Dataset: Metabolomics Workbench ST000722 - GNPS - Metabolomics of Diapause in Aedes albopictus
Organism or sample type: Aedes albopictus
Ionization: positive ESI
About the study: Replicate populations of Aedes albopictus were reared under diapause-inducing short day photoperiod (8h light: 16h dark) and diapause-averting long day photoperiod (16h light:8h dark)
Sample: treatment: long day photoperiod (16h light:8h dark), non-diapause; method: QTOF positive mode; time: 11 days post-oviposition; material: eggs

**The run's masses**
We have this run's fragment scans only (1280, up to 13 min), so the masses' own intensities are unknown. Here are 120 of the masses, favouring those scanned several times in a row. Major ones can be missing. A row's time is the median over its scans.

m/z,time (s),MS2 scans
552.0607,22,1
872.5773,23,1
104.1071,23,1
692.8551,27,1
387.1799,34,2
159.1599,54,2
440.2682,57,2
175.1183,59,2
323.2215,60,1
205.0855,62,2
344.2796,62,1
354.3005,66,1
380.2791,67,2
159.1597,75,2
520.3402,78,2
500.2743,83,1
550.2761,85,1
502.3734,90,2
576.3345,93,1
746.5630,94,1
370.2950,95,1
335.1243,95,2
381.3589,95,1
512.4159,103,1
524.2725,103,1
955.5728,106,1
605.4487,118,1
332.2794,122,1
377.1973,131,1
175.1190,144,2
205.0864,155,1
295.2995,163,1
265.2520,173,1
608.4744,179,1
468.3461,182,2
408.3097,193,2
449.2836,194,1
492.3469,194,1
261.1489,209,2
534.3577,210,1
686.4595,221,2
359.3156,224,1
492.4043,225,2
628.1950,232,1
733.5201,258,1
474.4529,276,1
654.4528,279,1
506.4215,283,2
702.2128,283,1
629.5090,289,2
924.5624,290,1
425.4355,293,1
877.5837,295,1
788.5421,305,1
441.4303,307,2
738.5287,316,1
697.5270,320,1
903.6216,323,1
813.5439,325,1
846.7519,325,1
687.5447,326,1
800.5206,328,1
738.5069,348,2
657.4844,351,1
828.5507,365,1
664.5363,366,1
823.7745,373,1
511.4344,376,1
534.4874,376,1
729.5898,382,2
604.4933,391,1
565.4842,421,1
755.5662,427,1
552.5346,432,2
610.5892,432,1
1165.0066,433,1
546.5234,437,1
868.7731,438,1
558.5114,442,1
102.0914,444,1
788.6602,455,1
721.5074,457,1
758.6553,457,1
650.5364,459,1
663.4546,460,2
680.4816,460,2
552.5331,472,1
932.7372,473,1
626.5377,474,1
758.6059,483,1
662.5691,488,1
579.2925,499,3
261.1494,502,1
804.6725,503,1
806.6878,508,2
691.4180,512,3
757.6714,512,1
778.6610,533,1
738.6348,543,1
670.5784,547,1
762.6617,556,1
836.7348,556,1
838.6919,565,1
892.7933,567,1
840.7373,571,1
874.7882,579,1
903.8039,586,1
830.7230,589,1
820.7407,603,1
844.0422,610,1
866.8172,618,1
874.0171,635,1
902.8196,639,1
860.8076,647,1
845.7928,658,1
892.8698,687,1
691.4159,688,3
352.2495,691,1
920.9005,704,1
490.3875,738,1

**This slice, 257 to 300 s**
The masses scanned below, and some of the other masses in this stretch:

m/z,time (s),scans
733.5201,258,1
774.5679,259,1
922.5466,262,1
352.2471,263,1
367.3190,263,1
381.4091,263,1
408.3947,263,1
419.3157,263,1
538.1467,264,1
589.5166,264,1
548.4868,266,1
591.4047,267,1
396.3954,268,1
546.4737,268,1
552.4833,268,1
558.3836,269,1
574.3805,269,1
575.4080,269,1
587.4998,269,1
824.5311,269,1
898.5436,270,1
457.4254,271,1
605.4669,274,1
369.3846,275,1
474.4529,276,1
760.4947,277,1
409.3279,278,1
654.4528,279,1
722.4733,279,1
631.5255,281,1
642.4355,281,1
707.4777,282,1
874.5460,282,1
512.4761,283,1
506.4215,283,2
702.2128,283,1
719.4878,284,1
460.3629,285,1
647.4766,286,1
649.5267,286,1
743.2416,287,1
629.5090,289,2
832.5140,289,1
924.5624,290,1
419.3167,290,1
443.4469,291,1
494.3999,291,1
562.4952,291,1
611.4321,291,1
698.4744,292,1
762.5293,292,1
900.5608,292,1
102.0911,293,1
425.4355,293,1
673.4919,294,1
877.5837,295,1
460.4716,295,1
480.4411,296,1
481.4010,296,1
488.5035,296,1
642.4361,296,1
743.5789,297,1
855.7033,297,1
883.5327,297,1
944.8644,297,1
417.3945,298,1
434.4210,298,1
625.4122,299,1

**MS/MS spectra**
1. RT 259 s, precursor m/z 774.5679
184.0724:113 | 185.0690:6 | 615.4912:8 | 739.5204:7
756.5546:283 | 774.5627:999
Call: Tentatively the lipid PC 34:2;O (C42H80NO9P, [M+H]+). This scan alone may not settle the call. Confidence 0.59.
Assigned peaks: 184.0724 C5H15NO4P+; 756.5546 C42H79NO8P+ loss of H2O; 774.5627 C42H81NO9P+ precursor

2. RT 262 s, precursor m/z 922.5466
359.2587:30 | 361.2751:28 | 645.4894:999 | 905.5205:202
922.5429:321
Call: Tentative composition C49H81NO13P+. Confidence 0.68.
Assigned peaks: 905.5205 C49H78O13P+ loss of NH3; 922.5429 C49H81NO13P+ precursor

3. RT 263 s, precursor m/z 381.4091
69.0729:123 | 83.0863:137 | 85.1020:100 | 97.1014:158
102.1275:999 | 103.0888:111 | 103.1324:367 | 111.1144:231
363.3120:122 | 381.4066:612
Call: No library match. No formula scored well. By mass alone: 102.1275 C6H16N+, 97.1014 C7H13+, 85.1020 C6H13+, 83.0863 C6H11+.

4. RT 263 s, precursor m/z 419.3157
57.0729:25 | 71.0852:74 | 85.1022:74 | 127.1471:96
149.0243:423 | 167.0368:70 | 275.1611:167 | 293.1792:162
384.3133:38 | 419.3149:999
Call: [M+H]+ of C26H42O4; a weak lead is Diisononyl phthalate, CC(C)CCCCCCOC(=O)c1ccccc1C(=O)OCCCCCCC(C)C or something close to it. The call may need more than this one scan. Confidence 0.53.
Ranked candidates for C26H42O4 [M+H]+: Diisononyl phthalate, CC(C)CCCCCCOC(=O)c1ccccc1C(=O)OCCCCCCC(C)C 34%; Bis(3,5,5-trimethylhexyl) phthalate, CC(CCOC(=O)c1ccccc1C(=O)OCCC(C)CC(C)(C)C)CC(C)(C)C 4%; other 62%
Assigned peaks: 71.0852 C5H11+; 85.1022 C6H13+; 127.1471 C9H19+; 149.0243 C8H5O3+; 419.3149 C26H43O4+ precursor

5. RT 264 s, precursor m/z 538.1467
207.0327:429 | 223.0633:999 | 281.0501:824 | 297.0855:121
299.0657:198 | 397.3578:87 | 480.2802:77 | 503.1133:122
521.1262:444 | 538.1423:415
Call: Likely siloxane background ion. Confidence 0.95.

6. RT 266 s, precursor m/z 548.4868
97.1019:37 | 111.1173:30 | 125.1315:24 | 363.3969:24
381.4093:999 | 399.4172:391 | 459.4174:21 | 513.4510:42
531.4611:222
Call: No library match. Candidate ion formulas, none certain: C31H66NO6+ 0.85. If right, neutral C31H62O6, [M+NH4]+. Assuming C31H66NO6+: fragment formulas: 531.4611 C31H63O6+, 513.4510 C31H61O5+, 399.4172 C26H55O2+, 381.4093 C26H53O+. Mass differences fit NH3 to 531.4611.

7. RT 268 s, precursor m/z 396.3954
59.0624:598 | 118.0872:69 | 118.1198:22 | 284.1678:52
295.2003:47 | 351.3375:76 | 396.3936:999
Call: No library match. No formula scored well. Mass differences fit C2H7N to 351.3375. By mass alone: 118.0872 C5H12NO2+.

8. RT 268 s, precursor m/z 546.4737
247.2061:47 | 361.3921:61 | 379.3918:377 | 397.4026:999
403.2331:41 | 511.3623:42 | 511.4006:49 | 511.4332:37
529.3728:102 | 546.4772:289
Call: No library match. Candidate ion formulas, none certain: C31H64NO6+ 0.53. If right, neutral C31H60O6, [M+NH4]+. Assuming C31H64NO6+: assigned ions: 397.4026 C26H53O2+, 379.3918 C26H51O+, 247.2061 C17H27O+.

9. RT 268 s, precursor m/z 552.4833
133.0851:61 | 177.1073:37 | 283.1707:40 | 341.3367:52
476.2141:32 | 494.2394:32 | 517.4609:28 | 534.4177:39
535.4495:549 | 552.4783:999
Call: Tentative composition C30H66NO7+. This scan alone may not settle the call.

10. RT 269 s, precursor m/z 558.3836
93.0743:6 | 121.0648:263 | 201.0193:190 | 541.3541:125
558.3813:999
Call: Tentative composition C30H56NO6S+. Confidence 0.73.
Assigned peaks: 121.0648 C8H9O+; 541.3541 C30H53O6S+ loss of NH3; 558.3813 C30H56NO6S+ precursor

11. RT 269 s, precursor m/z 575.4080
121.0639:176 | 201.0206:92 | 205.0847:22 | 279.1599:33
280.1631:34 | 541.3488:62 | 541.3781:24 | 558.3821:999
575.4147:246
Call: Tentative composition C30H59N2O6S+. Another ion of the same compound would help confirm this. Confidence 0.69.
Assigned peaks: 121.0639 C8H9O+; 201.0206 C8H9O4S+; 558.3821 C30H56NO6S+ loss of NH3; 575.4147 C30H59N2O6S+ precursor

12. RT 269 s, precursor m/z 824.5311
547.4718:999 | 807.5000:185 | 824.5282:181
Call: Ion C41H79NO13P+, likely [M+NH4]+ of C41H75O13P; structure open. Confidence 1.00. Likely class: Glycerophospholipids.
Assigned peaks: 547.4718 C35H63O4+; 807.5000 C41H76O13P+ loss of NH3; 824.5282 C41H79NO13P+ precursor

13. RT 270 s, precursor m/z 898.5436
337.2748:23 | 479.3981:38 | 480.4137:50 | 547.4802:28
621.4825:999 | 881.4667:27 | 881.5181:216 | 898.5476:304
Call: Lipid: PI 38:7 (C47H77O13P, [M+NH4]+).
Assigned peaks: 881.5181 C47H78O13P+ loss of NH3; 898.5476 C47H81NO13P+ precursor

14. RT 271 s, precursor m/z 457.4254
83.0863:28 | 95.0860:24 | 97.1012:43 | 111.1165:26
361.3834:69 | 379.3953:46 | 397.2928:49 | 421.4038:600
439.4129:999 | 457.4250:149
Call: Ion C28H57O4+, likely [M+H]+ of C28H56O4; structure open. Confidence 0.99. Likely class: Fatty Acyls.
Assigned peaks: 97.1012 C7H13+; 361.3834 C26H49+; 379.3953 C26H51O+ loss of C2H6O3; 421.4038 C28H53O2+ loss of 2 H2O; 439.4129 C28H55O3+ loss of H2O; 457.4250 C28H57O4+ precursor

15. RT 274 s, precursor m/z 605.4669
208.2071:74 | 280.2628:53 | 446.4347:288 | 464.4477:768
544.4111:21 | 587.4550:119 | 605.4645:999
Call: Tentatively the lipid PE-Cer 30:1;O2 (C32H65N2O6P, [M+H]+). Confidence 0.65.
Assigned peaks: 208.2071 C14H26N+; 280.2628 C18H34NO+; 446.4347 C30H56NO+; 464.4477 C30H58NO2+ loss of C2H8NO4P; 587.4550 C32H64N2O5P+ loss of H2O; 605.4645 C32H66N2O6P+ precursor

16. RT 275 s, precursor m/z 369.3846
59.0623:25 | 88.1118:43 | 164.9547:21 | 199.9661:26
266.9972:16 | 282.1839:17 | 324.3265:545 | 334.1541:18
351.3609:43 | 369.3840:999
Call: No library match. Candidate ion formulas, none certain: C23H49N2O+ 0.12. Mass differences fit C2H7N to 324.3265. By mass alone: 88.1118 C5H14N+.

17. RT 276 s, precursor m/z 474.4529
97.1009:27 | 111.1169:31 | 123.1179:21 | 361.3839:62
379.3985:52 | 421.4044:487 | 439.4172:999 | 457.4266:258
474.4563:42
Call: Ion C28H60NO4+, likely [M+NH4]+ of C28H56O4; structure open. Confidence 0.99. Likely class: Fatty Acyls.
Assigned peaks: 361.3839 C26H49+; 421.4044 C28H53O2+ loss of 2 H2O + NH3; 439.4172 C28H55O3+ loss of H2O + NH3; 457.4266 C28H57O4+ loss of NH3; 474.4563 C28H60NO4+ precursor

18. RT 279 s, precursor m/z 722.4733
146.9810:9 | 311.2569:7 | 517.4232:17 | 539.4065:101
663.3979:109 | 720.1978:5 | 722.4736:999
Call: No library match. Candidate ion formulas, none certain: C38H70NNaO8P+ 0.08. Mass differences fit C3H9N to 663.3979.

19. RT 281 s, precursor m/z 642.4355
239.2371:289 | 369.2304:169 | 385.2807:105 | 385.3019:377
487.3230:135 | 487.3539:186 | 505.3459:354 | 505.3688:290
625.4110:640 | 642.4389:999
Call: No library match. No formula scored well. Mass differences fit NH3 to 625.4110.

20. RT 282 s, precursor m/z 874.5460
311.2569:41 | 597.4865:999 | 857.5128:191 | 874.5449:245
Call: Ion C45H81NO13P+, likely [M+NH4]+ of C45H77O13P; structure open. Confidence 0.97. Likely class: Glycerophospholipids.
Assigned peaks: 311.2569 C19H35O3+; 857.5128 C45H78O13P+ loss of NH3; 874.5449 C45H81NO13P+ precursor

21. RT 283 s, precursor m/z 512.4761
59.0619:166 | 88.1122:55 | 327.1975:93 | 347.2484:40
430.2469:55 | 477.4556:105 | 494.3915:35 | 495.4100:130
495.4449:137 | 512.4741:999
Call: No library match. No formula scored well. By mass alone: 88.1122 C5H14N+.

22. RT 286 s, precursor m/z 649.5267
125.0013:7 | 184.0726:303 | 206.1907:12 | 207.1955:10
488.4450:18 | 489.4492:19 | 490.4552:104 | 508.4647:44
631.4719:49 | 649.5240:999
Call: Lipid: SM 30:0;O2 (C35H73N2O6P, [M+H]+).
Assigned peaks: 184.0726 C5H15NO4P+; 206.1907 C14H24N+; 488.4450 C32H58NO2+; 649.5240 C35H74N2O6P+ precursor

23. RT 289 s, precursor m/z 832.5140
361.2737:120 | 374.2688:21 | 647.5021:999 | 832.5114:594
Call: Level 3: PS 40:8 | C46H74NO10P | [M+H]+. Only the total of carbons and double bonds is known.
Assigned peaks: 361.2737 C23H37O3+; 832.5114 C46H75NO10P+ precursor

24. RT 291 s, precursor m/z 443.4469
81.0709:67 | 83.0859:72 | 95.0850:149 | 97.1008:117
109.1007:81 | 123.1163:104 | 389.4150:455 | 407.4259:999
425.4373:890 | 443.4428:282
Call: Ion C28H59O3+, likely [M+H]+ of C28H58O3; structure open. Confidence 0.98. Likely class: Fatty Acyls.
Ranked candidates for C28H58O3 [M+H]+: octacosane-1,3,27-triol, CC(O)CCCCCCCCCCCCCCCCCCCCCCCC(O)CCO 8%; octacosane-1,10,28-triol, OCCCCCCCCCCCCCCCCCCC(O)CCCCCCCCCO 7%; other 85%
Assigned peaks: 81.0709 C6H9+; 83.0859 C6H11+; 95.0850 C7H11+; 97.1008 C7H13+; 109.1007 C8H13+; 123.1163 C9H15+; 389.4150 C28H53+ loss of 3 H2O; 407.4259 C28H55O+ loss of 2 H2O; 425.4373 C28H57O2+ loss of H2O; 443.4428 C28H59O3+ precursor

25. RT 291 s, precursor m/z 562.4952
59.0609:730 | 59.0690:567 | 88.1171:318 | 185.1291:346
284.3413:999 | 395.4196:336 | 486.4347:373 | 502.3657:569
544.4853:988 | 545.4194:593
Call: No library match. No formula scored well. Mass differences fit H2O to 544.4853. By mass alone: 59.0609 C2H7N2+.

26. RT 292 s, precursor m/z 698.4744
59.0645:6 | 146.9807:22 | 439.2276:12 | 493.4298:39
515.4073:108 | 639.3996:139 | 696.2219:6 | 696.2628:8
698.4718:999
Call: Ion C36H70NNaO8P+, likely [M+Na]+ of C36H70NO8P; structure open. Confidence 0.95. Likely class: Glycerophospholipids.
Assigned peaks: 146.9807 C2H5NaO4P+; 493.4298 C34H55NO+•; 639.3996 C33H61NaO8P+ loss of C3H9N; 698.4718 C36H70NNaO8P+ precursor

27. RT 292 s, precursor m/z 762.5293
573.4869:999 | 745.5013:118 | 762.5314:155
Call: Ion C40H77NO10P+, likely [M+NH4]+ of C40H73O10P; structure open. Confidence 0.97. Likely class: Glycerophospholipids.
Assigned peaks: 573.4869 C37H65O4+; 745.5013 C40H74O10P+ loss of NH3; 762.5314 C40H77NO10P+ precursor

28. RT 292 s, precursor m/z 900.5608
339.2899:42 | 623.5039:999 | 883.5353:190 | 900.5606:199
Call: Ion C47H83NO13P+, likely [M+NH4]+ of C47H79O13P; structure open. Confidence 0.97. Likely class: Glycerophospholipids.
Assigned peaks: 339.2899 C21H39O3+; 883.5353 C47H80O13P+ loss of NH3; 900.5606 C47H83NO13P+ precursor

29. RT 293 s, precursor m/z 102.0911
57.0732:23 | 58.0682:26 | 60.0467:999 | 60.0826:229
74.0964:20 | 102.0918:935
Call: Tentative composition C5H12NO+.

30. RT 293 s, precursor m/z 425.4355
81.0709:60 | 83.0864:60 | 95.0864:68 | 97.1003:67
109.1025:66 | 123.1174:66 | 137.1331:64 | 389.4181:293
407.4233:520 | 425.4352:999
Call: Elutes with scan 24, and together they fit one molecule, C28H58O3, as [M+H]+ there and [M+H-H2O]+ here. The ion is then C28H57O2+.
Assigned peaks: 81.0709 C6H9+; 83.0864 C6H11+; 95.0864 C7H11+; 97.1003 C7H13+; 123.1174 C9H15+; 137.1331 C10H17+; 407.4233 C28H55O+ loss of H2O; 425.4352 C28H57O2+ precursor

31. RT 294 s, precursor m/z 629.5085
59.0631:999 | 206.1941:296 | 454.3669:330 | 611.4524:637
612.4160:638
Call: Tentative composition C35H69N2O7+. Another ion of the same compound would help confirm this.

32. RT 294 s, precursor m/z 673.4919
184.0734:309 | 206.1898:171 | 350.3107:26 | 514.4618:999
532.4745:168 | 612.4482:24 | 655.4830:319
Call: Ion formula C36H70N2O7P+; adduct and structure open. Confidence 0.97. Likely class: Organic phosphoric acids and derivatives.
Assigned peaks: 184.0734 C5H15NO4P+; 206.1898 C14H24N+; 514.4618 C34H60NO2+; 532.4745 C34H62NO3+ loss of C2H8NO4P; 655.4830 C36H68N2O6P+ loss of H2O

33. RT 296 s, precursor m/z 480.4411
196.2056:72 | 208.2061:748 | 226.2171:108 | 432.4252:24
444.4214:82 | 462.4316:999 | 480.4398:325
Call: Tentatively the lipid Cer 30:2;O2 (C30H57NO3, [M+H]+). Confidence 0.61.
Assigned peaks: 196.2056 C13H26N+; 208.2061 C14H26N+; 226.2171 C14H28NO+; 444.4214 C30H54NO+ loss of 2 H2O; 462.4316 C30H56NO2+ loss of H2O; 480.4398 C30H58NO3+ precursor

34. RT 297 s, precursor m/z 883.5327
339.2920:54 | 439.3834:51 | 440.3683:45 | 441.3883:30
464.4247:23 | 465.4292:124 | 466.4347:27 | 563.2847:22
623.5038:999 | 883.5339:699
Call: Elutes with scan 28, and together they fit one molecule, C47H79O13P, as [M+NH4]+ there and [M+H]+ here. That would make the ion C47H80O13P+.
Assigned peaks: 465.4292 C30H57O3+; 883.5339 C47H80O13P+ precursor

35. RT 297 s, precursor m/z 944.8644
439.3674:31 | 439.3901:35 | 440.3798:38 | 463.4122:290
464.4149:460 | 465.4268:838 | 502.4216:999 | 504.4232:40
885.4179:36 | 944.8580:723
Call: Ion C60H114NO6+, likely [M+NH4]+ of C60H110O6; structure open. Confidence 0.74.
Assigned peaks: 463.4122 C30H55O3+; 465.4268 C30H57O3+; 944.8580 C60H114NO6+ precursor

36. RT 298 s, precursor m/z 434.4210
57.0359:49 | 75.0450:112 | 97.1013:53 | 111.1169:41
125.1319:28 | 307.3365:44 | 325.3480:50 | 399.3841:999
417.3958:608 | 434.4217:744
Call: Ion C25H56NO4+, likely [M+NH4]+ of C25H52O4; structure open. Confidence 0.99.
Ranked candidates for C25H52O4 [M+NH4]+: 3-[(2R)-2-hydroxydocosoxy]propane-1,2-diol, CCCCCCCCCCCCCCCCCCCCC(O)COCC(O)CO 45%; other 55%
Assigned peaks: 75.0450 C3H7O2+; 97.1013 C7H13+; 111.1169 C8H15+; 307.3365 C22H43+; 325.3480 C22H45O+; 399.3841 C25H51O3+ loss of H2O + NH3; 417.3958 C25H53O4+ loss of NH3; 434.4217 C25H56NO4+ precursor

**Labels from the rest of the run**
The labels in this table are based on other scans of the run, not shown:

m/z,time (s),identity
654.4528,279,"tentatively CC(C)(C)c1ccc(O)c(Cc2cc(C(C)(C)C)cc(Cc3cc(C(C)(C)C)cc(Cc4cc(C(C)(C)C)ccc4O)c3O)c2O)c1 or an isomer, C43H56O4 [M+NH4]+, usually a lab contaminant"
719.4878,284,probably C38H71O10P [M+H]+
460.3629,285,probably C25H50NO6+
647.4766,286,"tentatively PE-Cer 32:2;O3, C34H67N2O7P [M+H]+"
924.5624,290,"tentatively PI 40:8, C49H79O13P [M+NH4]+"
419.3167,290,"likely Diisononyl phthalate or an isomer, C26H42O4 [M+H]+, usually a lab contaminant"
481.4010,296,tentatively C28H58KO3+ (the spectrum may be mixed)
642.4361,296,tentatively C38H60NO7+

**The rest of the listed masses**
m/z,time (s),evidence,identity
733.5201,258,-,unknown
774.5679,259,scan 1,"tentatively PC 34:2;O, C42H80NO9P [M+H]+"
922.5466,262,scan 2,tentatively C49H81NO13P+
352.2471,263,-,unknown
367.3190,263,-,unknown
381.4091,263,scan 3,unknown
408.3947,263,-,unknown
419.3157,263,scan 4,"tentatively Diisononyl phthalate or an isomer, C26H42O4 [M+H]+, usually a lab contaminant"
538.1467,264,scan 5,probably a siloxane background ion
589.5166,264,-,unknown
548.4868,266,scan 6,unknown
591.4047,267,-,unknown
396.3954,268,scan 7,unknown
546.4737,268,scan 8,unknown
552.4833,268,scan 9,tentatively C30H66NO7+
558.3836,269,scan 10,tentatively C30H56NO6S+
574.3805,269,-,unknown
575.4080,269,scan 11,tentatively C30H59N2O6S+
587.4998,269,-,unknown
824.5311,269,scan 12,probably C41H75O13P [M+NH4]+
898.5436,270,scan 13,"PI 38:7, C47H77O13P [M+NH4]+"
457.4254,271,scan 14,probably C28H56O4 [M+H]+
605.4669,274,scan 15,"tentatively PE-Cer 30:1;O2, C32H65N2O6P [M+H]+"
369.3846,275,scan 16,unknown
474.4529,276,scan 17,probably C28H56O4 [M+NH4]+
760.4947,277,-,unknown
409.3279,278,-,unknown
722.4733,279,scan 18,unknown
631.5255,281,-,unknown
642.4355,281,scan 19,unknown
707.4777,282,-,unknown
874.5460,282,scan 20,probably C45H77O13P [M+NH4]+
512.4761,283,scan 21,unknown
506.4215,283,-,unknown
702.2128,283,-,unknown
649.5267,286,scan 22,"SM 30:0;O2, C35H73N2O6P [M+H]+"
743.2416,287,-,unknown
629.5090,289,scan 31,tentatively C35H69N2O7+
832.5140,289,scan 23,"PS 40:8, C46H74NO10P [M+H]+"
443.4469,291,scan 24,probably C28H58O3 [M+H]+
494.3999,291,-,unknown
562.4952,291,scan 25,unknown
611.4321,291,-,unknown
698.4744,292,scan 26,probably C36H70NO8P [M+Na]+
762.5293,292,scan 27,probably C40H73O10P [M+NH4]+
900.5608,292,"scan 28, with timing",probably [M+NH4]+ of the molecule that gives 883.5327 (C47H79O13P)
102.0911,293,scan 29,tentatively C5H12NO+
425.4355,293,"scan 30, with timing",probably [M+H-H2O]+ of the molecule that gives 443.4469 (C28H58O3)
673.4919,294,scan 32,C36H70N2O7P+
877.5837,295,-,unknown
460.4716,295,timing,probably [M+NH4]+ of the molecule that gives 443.4469 (C28H58O3)
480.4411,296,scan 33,"tentatively Cer 30:2;O2, C30H57NO3 [M+H]+"
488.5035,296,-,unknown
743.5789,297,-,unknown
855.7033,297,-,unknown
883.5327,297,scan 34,probably C47H79O13P [M+H]+
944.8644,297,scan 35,probably C60H110O6 [M+NH4]+
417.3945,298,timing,probably [M+H]+ of the molecule that gives 434.4210 (C25H52O4)
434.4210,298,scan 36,probably C25H52O4 [M+NH4]+
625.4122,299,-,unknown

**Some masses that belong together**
- At 291 s, 3 masses probably come from one molecule, C28H58O3: 443.4469 [M+H]+, 460.4716 [M+NH4]+ and 425.4355 [M+H-H2O]+.
- At 297 s, 2 masses probably come from one molecule, C47H79O13P: 883.5327 [M+H]+ and 900.5608 [M+NH4]+.
- At 298 s, 2 masses probably come from one molecule, C25H52O4: 434.4210 [M+NH4]+ and 417.3945 [M+H]+.